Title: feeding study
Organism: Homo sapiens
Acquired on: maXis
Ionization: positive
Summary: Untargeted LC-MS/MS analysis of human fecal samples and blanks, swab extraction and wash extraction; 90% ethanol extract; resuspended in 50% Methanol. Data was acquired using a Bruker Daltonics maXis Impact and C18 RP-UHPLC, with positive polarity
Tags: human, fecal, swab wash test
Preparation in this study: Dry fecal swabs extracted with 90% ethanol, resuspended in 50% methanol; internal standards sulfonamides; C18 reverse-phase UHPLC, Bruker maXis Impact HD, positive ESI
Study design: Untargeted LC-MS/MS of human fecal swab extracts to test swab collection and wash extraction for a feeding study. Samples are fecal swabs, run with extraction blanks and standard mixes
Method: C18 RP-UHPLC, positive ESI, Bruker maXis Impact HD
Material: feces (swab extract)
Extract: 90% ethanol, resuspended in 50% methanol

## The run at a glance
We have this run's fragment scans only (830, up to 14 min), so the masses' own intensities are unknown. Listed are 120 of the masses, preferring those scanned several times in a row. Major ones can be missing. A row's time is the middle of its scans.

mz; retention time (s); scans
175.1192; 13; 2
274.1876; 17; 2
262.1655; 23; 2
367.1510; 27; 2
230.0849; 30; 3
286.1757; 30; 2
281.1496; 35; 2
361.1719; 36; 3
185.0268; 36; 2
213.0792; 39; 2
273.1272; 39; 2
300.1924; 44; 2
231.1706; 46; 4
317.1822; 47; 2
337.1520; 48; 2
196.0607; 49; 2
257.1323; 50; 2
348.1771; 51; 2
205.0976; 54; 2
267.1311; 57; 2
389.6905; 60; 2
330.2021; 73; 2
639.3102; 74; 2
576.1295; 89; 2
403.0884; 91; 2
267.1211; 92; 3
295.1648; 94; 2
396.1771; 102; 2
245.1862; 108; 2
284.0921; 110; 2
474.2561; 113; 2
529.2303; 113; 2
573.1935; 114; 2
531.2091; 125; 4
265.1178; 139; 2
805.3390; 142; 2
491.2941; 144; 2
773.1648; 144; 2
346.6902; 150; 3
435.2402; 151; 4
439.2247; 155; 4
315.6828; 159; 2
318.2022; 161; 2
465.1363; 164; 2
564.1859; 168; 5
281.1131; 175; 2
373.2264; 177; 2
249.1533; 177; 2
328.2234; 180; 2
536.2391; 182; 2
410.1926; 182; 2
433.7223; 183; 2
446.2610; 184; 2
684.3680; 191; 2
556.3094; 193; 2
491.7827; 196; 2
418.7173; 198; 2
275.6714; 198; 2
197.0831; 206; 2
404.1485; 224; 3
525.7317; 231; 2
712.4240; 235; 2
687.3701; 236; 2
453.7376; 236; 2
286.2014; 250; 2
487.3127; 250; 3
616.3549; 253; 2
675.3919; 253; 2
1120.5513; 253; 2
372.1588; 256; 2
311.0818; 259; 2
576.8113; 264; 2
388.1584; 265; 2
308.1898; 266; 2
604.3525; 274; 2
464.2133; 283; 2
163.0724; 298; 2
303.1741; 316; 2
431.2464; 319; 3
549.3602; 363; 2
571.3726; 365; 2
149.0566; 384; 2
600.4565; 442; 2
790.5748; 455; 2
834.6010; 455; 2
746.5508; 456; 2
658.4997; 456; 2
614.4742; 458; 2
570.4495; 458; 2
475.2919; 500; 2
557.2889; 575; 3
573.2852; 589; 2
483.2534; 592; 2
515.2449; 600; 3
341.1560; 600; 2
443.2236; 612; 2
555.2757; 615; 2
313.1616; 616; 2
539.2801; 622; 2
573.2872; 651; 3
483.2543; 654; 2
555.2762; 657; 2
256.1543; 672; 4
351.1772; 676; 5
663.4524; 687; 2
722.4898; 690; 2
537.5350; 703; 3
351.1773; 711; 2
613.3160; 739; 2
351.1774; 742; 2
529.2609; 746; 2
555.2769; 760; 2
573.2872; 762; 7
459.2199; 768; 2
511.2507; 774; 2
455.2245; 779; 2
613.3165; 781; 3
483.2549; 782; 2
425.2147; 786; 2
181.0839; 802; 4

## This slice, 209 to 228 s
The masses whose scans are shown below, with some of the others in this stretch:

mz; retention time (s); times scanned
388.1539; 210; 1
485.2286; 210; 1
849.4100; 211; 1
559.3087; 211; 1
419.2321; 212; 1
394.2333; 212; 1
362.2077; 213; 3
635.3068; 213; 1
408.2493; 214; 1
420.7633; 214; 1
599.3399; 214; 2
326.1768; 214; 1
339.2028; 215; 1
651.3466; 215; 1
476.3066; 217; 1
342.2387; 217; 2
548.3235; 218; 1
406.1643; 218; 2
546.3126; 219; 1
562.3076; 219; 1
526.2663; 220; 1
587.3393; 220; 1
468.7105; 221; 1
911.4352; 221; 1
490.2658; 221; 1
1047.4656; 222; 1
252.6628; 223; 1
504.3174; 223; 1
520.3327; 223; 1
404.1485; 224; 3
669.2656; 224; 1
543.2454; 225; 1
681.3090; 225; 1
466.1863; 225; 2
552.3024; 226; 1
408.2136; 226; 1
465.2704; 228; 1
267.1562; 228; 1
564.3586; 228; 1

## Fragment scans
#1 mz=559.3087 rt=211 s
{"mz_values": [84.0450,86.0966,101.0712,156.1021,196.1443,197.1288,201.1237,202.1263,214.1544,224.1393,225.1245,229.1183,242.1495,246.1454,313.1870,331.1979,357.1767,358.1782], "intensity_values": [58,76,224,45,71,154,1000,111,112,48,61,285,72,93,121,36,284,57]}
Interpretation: Ion C24H43N6O9+, likely [M+H]+ of C24H42N6O9; structure open. (p = 0.74).
Peak assignments: m/z 357.1767 C15H25N4O6+ | m/z 246.1454 C10H20N3O4+ | m/z 242.1495 C11H20N3O3+ | m/z 225.1245 C11H17N2O3+ | m/z 224.1393 C11H18N3O2+ | m/z 214.1544 C10H20N3O2+ | m/z 201.1237 C9H17N2O3+ | m/z 197.1288 C10H17N2O2+ | m/z 196.1443 C10H18N3O+ | m/z 156.1021 C8H14NO2+ | m/z 101.0712 C4H9N2O+ | m/z 86.0966 C5H12N+ | m/z 84.0450 C4H6NO+

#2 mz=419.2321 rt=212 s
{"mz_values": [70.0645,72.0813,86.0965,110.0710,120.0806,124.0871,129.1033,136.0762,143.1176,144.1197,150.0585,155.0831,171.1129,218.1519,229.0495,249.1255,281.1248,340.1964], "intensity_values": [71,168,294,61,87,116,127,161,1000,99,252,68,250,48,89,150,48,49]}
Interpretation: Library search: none. No formula scored well. By mass alone: 136.0762 C8H10NO+, 129.1033 C6H13N2O+, 120.0806 C8H10N+, 86.0965 C5H12N+, 72.0813 C4H10N+, 70.0645 C4H8N+. Often a marker: 136.0762 (tyrosine immonium), 86.0965 (leucine or isoleucine immonium); isomers are possible.

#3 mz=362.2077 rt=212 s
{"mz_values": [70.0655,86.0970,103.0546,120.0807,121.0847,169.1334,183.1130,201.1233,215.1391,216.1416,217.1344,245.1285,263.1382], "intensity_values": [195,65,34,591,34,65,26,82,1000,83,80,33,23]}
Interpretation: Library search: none. Ranked ion formulas (unconfirmed): C19H28N3O4+, score 0.29. By mass alone: 120.0807 C8H10N+, 86.0970 C5H12N+, 70.0655 C4H8N+. Often a marker: 120.0807 (phenylalanine immonium), 70.0655 (proline immonium); isomers are possible.

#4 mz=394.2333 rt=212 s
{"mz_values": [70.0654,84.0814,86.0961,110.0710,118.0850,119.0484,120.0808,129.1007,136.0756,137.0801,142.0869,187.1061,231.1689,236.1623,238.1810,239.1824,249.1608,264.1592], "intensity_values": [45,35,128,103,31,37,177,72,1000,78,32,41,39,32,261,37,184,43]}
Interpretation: Formula only (level 4): C20H31N3O5, [M+H]+.
Peak assignments: m/z 264.1592 C15H22NO3+ (C5H10N2O2 lost) | m/z 249.1608 C14H21N2O2+ (C6H11NO3 lost) | m/z 238.1810 C14H24NO2+ (C6H8N2O3 lost) | m/z 136.0756 C8H10NO+ | m/z 120.0808 C8H10N+ | m/z 110.0710 C5H8N3+ | m/z 86.0961 C5H12N+ | m/z 70.0654 C4H8N+

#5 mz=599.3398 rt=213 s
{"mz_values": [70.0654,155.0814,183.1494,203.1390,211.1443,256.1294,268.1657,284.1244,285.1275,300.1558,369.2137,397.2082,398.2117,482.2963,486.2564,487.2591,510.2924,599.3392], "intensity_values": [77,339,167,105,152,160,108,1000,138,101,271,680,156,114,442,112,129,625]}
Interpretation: Ion C27H47N6O9+, likely [M+H]+ of C27H46N6O9; structure open. (p = 0.80).
Peak assignments: m/z 599.3392 C27H47N6O9+ precursor | m/z 510.2924 C24H40N5O7+ (C3H7NO2 lost) | m/z 486.2564 C21H36N5O8+ (C6H11NO lost) | m/z 482.2963 C23H40N5O6+ (C4H7NO3 lost) | m/z 397.2082 C18H29N4O6+ | m/z 300.1558 C13H22N3O5+ | m/z 284.1244 C12H18N3O5+ | m/z 268.1657 C13H22N3O3+ | m/z 256.1294 C11H18N3O4+ | m/z 211.1443 C11H19N2O2+ | m/z 203.1390 C9H19N2O3+ | m/z 183.1494 C10H19N2O+ | m/z 155.0814 C7H11N2O2+ | m/z 70.0654 C4H8N+

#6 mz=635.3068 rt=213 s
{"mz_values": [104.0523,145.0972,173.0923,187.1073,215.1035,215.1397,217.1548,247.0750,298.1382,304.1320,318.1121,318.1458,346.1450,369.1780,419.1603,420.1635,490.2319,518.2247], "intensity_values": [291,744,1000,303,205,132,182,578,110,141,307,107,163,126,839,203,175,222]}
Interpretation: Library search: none. No formula scored well.

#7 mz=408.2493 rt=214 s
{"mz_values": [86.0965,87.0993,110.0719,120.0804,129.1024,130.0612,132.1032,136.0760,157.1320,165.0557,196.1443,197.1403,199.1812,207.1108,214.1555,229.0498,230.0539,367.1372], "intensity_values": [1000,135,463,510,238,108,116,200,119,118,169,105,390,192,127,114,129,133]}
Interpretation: Tentatively Leu-Leu-Tyr, CC(C)CC(N)C(=O)NC(CC(C)C)C(=O)NC(Cc1ccc(O)cc1)C(=O)O or a related isomer (C21H33N3O5, [M+H]+). (p = 0.58).
Peak assignments: m/z 214.1555 C10H20N3O2+ (C11H14O3 lost) | m/z 199.1812 C11H23N2O+ | m/z 196.1443 C10H18N3O+ | m/z 165.0557 C9H9O3+ | m/z 136.0760 C8H10NO+ | m/z 130.0612 C4H8N3O2+ | m/z 129.1024 C6H13N2O+ | m/z 120.0804 C8H10N+ | m/z 110.0719 C5H8N3+ | m/z 86.0965 C5H12N+
Candidates for C21H33N3O5 [M+H]+, with the chance of each: Leu-Leu-Tyr, CC(C)CC(N)C(=O)NC(CC(C)C)C(=O)NC(Cc1ccc(O)cc1)C(=O)O 0.14 | Leu-Ile-Tyr, CCC(C)C(NC(=O)C(N)CC(C)C)C(=O)NC(Cc1ccc(O)cc1)C(=O)O 0.09 | Ile-Ile-Tyr, CCC(C)C(N)C(=O)NC(C(=O)NC(Cc1ccc(O)cc1)C(=O)O)C(C)CC 0.07 | Ile-Leu-Tyr, CCC(C)C(N)C(=O)NC(CC(C)C)C(=O)NC(Cc1ccc(O)cc1)C(=O)O 0.06 | none of these 0.64

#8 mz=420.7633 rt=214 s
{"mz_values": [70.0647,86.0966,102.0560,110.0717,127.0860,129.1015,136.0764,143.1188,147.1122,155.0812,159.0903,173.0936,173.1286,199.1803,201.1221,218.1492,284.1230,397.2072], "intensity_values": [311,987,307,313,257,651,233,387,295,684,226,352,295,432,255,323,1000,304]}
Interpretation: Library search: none. No formula scored well. By mass alone: 147.1122 C6H15N2O2+, 143.1188 C7H15N2O+, 136.0764 C8H10NO+, 102.0560 C4H8NO2+, 86.0966 C5H12N+, 70.0647 C4H8N+. Often a marker: 136.0764 (tyrosine immonium), 86.0966 (leucine or isoleucine immonium), 70.0647 (proline immonium); isomers are possible.

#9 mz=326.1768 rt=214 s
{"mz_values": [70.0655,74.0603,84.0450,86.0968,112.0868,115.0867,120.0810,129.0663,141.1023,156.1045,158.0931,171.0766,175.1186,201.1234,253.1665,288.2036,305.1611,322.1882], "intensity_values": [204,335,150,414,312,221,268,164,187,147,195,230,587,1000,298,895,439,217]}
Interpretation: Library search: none. No formula scored well. By mass alone: 120.0810 C8H10N+, 115.0867 C5H11N2O+, 86.0968 C5H12N+, 84.0450 C4H6NO+, 74.0603 C3H8NO+, 70.0655 C4H8N+. Often a marker: 120.0810 (phenylalanine immonium), 86.0968 (leucine or isoleucine immonium), 84.0450 (glutamate or glutamine fragment); isomers are possible.

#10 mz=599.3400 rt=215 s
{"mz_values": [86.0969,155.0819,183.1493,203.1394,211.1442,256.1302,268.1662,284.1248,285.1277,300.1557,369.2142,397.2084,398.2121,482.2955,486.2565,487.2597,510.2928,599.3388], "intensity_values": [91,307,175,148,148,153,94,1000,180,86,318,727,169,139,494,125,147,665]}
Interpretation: Ion C27H47N6O9+, likely [M+H]+ of C27H46N6O9; structure open. (p = 0.80).
Peak assignments: m/z 599.3388 C27H47N6O9+ precursor | m/z 510.2928 C24H40N5O7+ (C3H7NO2 lost) | m/z 486.2565 C21H36N5O8+ (C6H11NO lost) | m/z 482.2955 C23H40N5O6+ (C4H7NO3 lost) | m/z 397.2084 C18H29N4O6+ | m/z 300.1557 C13H22N3O5+ | m/z 284.1248 C12H18N3O5+ | m/z 268.1662 C13H22N3O3+ | m/z 256.1302 C11H18N3O4+ | m/z 211.1442 C11H19N2O2+ | m/z 203.1394 C9H19N2O3+ | m/z 183.1493 C10H19N2O+ | m/z 155.0819 C7H11N2O2+ | m/z 86.0969 C5H12N+

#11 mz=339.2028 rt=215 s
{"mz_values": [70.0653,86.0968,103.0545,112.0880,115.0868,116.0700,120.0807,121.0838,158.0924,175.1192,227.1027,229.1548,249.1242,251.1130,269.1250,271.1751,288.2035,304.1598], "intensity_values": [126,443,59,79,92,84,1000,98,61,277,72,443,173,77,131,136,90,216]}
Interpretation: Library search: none. Ranked ion formulas (unconfirmed): C16H27N4O4+, score 0.15. By mass alone: 120.0807 C8H10N+, 116.0700 C5H10NO2+, 115.0868 C5H11N2O+, 103.0545 C8H7+, 86.0968 C5H12N+, 70.0653 C4H8N+. Often a marker: 120.0807 (phenylalanine immonium), 86.0968 (leucine or isoleucine immonium); isomers are possible.

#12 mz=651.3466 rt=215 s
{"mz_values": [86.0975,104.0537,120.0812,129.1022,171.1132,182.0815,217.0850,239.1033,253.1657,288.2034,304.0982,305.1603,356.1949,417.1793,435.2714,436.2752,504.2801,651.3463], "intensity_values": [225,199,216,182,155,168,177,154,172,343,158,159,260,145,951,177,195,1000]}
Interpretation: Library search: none. No formula scored well. By mass alone: 120.0812 C8H10N+, 86.0975 C5H12N+. Often a marker: 120.0812 (phenylalanine immonium), 86.0975 (leucine or isoleucine immonium); isomers are possible.

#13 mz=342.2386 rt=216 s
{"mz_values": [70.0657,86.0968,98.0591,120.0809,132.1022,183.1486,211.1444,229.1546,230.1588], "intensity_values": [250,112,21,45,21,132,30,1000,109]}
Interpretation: diprotin A, C17H31N3O4, [M+H]+, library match (level 2). SMILES O=C(NC(C(=O)O)C(C)CC)C1CCCN1C(=O)C(N)C(C)CC Stereochemistry is not determined. Class: Organic acids and derivatives / Carboxylic acids and derivatives.
Peak assignments: m/z 229.1546 C11H21N2O3+ (C6H11NO lost) | m/z 211.1444 C11H19N2O2+ (C6H13NO2 lost) | m/z 183.1486 C10H19N2O+ (C7H13NO3 lost) | m/z 132.1022 C6H14NO2+ | m/z 98.0591 C5H8NO+ | m/z 86.0968 C5H12N+ | m/z 70.0657 C4H8N+

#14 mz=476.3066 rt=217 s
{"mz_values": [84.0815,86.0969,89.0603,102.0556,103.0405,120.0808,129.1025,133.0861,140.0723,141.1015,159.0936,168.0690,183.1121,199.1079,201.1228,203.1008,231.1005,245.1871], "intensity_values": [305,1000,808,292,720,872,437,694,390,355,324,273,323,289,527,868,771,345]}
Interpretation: Tentative composition C20H46NO11+. A better scan would help confirm this.

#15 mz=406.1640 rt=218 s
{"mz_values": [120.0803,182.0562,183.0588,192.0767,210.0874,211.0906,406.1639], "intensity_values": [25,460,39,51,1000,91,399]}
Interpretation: Tentative composition C19H25ClN5O3+. (p = 0.57).
Peak assignments: m/z 406.1639 C19H25ClN5O3+ precursor | m/z 210.0874 C9H12N3O3+ (C10H13ClN2 lost) | m/z 192.0767 C9H10N3O2+ | m/z 182.0562 C7H8N3O3+

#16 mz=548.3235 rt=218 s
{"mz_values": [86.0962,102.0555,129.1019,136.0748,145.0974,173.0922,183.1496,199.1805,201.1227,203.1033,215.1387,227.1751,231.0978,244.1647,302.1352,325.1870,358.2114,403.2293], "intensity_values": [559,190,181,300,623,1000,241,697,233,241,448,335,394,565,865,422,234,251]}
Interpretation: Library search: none. No formula scored well. By mass alone: 102.0555 C4H8NO2+, 86.0962 C5H12N+. Often a marker: 86.0962 (leucine or isoleucine immonium); isomers are possible.

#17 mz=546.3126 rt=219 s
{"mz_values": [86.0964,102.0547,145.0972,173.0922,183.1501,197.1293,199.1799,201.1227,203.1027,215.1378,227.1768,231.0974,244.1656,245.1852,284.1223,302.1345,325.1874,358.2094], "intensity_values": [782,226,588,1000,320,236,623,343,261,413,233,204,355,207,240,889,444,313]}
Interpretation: Tentative composition C24H44N5O9+. The call may need more than this one scan. (p = 0.63).
Peak assignments: m/z 302.1345 C12H20N3O6+ | m/z 245.1852 C12H25N2O3+ | m/z 244.1656 C11H22N3O3+ | m/z 231.0974 C9H15N2O5+ | m/z 227.1768 C12H23N2O2+ | m/z 203.1027 C8H15N2O4+ | m/z 201.1227 C9H17N2O3+ | m/z 199.1799 C11H23N2O+ | m/z 197.1293 C10H17N2O2+ | m/z 183.1501 C10H19N2O+ | m/z 173.0922 C7H13N2O3+ | m/z 145.0972 C6H13N2O2+ | m/z 102.0547 C4H8NO2+ | m/z 86.0964 C5H12N+

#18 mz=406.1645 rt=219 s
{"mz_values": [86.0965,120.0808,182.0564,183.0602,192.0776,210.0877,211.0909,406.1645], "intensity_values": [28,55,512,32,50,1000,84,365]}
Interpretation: Tentative composition C19H25ClN5O3+. (p = 0.57).
Peak assignments: m/z 406.1645 C19H25ClN5O3+ precursor | m/z 210.0877 C9H12N3O3+ (C10H13ClN2 lost) | m/z 182.0564 C7H8N3O3+ | m/z 120.0808 C8H10N+

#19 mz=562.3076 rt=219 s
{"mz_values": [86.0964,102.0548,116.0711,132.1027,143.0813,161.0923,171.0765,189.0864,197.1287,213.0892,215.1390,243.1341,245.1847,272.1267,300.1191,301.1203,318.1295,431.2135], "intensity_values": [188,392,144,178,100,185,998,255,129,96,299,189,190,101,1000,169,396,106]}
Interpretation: Ion C24H44N5O10+, likely [M+H]+ of C24H43N5O10; structure open. (p = 0.71).
Peak assignments: m/z 431.2135 C18H31N4O8+ (C6H13NO2 lost) | m/z 318.1295 C12H20N3O7+ | m/z 300.1191 C12H18N3O6+ | m/z 243.1341 C11H19N2O4+ | m/z 215.1390 C10H19N2O3+ | m/z 197.1287 C10H17N2O2+ | m/z 189.0864 C7H13N2O4+ | m/z 171.0765 C7H11N2O3+ | m/z 161.0923 C6H13N2O3+ | m/z 143.0813 C6H11N2O2+ | m/z 132.1027 C6H14NO2+ | m/z 116.0711 C5H10NO2+ | m/z 102.0548 C4H8NO2+ | m/z 86.0964 C5H12N+

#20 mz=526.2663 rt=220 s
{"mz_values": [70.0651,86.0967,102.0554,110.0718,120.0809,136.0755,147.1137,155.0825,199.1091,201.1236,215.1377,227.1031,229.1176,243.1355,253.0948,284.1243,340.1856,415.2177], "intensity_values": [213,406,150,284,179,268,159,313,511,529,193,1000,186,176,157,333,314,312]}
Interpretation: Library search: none. No formula scored well. By mass alone: 120.0809 C8H10N+, 102.0554 C4H8NO2+, 86.0967 C5H12N+, 70.0651 C4H8N+. Often a marker: 120.0809 (phenylalanine immonium), 86.0967 (leucine or isoleucine immonium), 70.0651 (proline immonium); isomers are possible.

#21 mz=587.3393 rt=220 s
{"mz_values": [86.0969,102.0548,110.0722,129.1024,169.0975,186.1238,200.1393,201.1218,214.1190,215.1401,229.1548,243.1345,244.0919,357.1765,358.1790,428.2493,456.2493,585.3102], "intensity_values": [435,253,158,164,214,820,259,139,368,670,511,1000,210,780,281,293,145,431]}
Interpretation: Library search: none. No formula scored well. By mass alone: 102.0548 C4H8NO2+, 86.0969 C5H12N+. Often a marker: 86.0969 (leucine or isoleucine immonium); isomers are possible.

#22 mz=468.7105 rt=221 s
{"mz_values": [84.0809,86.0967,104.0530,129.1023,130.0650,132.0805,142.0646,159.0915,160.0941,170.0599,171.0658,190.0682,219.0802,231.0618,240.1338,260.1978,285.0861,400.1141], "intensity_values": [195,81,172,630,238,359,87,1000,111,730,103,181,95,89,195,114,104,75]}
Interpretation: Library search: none. No formula scored well. By mass alone: 159.0915 C10H11N2+, 142.0646 C10H8N+, 132.0805 C9H10N+, 130.0650 C9H8N+, 86.0967 C5H12N+, 84.0809 C5H10N+. Often a marker: 159.0915 (tryptophan immonium), 130.0650 (indole methylene), 84.0809 (lysine or pipecolate immonium); isomers are possible.

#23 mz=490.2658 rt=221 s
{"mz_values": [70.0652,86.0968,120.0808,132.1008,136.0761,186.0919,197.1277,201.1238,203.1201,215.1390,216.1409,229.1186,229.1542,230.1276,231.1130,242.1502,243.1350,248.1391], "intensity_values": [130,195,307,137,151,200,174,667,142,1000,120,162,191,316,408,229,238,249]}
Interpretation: Tentative composition C24H36N5O6+. (p = 0.53).
Peak assignments: m/z 248.1391 C13H18N3O2+ | m/z 243.1350 C11H19N2O4+ | m/z 242.1502 C11H20N3O3+ | m/z 231.1130 C13H15N2O2+ | m/z 230.1276 C13H16N3O+ | m/z 229.1542 C11H21N2O3+ | m/z 229.1186 C10H17N2O4+ | m/z 215.1390 C10H19N2O3+ | m/z 201.1238 C9H17N2O3+ | m/z 197.1277 C10H17N2O2+ | m/z 186.0919 C12H12NO+ | m/z 136.0761 C8H10NO+ | m/z 120.0808 C8H10N+ | m/z 86.0968 C5H12N+ | m/z 70.0652 C4H8N+

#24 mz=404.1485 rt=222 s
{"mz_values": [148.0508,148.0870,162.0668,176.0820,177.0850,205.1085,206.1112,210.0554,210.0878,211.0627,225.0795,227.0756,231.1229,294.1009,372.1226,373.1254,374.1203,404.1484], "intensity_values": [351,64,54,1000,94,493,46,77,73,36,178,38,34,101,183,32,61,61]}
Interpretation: Ion C19H23ClN5O3+, likely [M+H]+ of C19H22ClN5O3; structure open. (p = 0.93).
Peak assignments: m/z 404.1484 C19H23ClN5O3+ precursor | m/z 372.1226 C18H19ClN5O2+ (CH4O lost) | m/z 294.1009 C14H17ClN3O2+ (C5H6N2O lost) | m/z 225.0795 C11H14ClN2O+ (C8H9N3O2 lost) | m/z 205.1085 C10H13N4O+ (C9H10ClNO2 lost) | m/z 176.0820 C9H10N3O+ | m/z 162.0668 C8H8N3O+ | m/z 148.0870 C8H10N3+ | m/z 148.0508 C7H6N3O+

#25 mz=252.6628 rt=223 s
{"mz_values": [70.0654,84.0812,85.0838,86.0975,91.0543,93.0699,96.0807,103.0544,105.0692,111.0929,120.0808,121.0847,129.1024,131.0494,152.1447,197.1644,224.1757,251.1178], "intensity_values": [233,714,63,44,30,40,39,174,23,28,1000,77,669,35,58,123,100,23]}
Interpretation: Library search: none. No formula scored well.

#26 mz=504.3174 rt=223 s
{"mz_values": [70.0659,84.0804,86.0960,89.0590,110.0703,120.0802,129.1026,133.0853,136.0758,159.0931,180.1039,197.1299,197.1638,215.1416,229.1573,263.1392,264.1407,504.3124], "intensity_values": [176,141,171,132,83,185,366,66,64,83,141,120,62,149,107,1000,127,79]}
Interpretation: Tentative composition C25H46NO9+. The call may need more than this one scan. Some main peaks are unassigned, so the spectrum may be mixed.

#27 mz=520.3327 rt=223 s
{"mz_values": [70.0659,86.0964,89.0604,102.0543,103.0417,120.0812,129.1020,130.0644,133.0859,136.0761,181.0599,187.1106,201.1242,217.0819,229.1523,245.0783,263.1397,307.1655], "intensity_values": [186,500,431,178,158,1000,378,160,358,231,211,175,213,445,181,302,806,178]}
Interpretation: Composition C22H50NO12+; not identified further. A better scan would help confirm this.

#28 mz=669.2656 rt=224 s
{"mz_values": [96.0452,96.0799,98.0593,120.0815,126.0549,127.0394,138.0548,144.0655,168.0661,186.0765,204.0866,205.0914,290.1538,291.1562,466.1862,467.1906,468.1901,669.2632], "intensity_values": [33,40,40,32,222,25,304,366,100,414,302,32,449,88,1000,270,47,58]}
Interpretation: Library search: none. No formula scored well. Neutral losses: C8H13NO5 to 466.1862. By mass alone: 168.0661 C8H10NO3+, 144.0655 C6H10NO3+.

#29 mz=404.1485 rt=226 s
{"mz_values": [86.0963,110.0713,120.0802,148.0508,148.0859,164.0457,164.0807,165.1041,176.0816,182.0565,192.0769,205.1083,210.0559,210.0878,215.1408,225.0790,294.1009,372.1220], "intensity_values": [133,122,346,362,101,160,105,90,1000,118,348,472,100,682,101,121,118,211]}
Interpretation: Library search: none. Ranked ion formulas (unconfirmed): C16H26N3O7S+, score 0.31. Neutral losses: CH4O to 372.1220. By mass alone: 120.0802 C8H10N+, 86.0963 C5H12N+. Often a marker: 120.0802 (phenylalanine immonium); isomers are possible.

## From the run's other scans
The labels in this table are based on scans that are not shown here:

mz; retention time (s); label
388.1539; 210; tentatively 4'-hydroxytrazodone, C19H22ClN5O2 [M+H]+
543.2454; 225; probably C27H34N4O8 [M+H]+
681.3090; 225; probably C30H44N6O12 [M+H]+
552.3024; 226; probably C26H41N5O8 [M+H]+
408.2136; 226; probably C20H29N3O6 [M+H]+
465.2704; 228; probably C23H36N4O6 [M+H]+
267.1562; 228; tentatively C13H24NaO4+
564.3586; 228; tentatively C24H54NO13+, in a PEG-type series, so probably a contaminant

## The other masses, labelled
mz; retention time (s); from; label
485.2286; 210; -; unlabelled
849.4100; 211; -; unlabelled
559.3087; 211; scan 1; probably C24H42N6O9 [M+H]+
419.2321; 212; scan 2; unlabelled
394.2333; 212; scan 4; probably C20H31N3O5 [M+H]+
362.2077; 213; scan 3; unlabelled
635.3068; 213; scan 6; unlabelled
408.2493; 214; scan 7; tentatively Leu-Leu-Tyr or an isomer, C21H33N3O5 [M+H]+
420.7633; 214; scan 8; unlabelled
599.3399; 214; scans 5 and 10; probably C27H46N6O9 [M+H]+
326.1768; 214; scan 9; unlabelled
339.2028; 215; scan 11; unlabelled
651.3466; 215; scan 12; unlabelled
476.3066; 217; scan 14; tentatively C20H46NO11+, in a PEG-type series, so probably a contaminant
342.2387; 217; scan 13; putatively diprotin A or an isomer, C17H31N3O4 [M+H]+
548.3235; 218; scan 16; unlabelled
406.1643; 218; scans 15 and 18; tentatively C19H25ClN5O3+
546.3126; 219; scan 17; tentatively C24H44N5O9+
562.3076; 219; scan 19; probably C24H43N5O10 [M+H]+
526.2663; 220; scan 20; unlabelled
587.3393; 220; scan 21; unlabelled
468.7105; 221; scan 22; unlabelled
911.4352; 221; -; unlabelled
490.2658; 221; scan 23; tentatively C24H36N5O6+
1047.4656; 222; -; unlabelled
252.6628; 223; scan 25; unlabelled
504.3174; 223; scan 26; tentatively C25H46NO9+ (the spectrum may be mixed)
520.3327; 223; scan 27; probably C22H50NO12+, in a PEG-type series, so probably a contaminant
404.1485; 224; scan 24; probably C19H22ClN5O3 [M+H]+
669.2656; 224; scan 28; unlabelled
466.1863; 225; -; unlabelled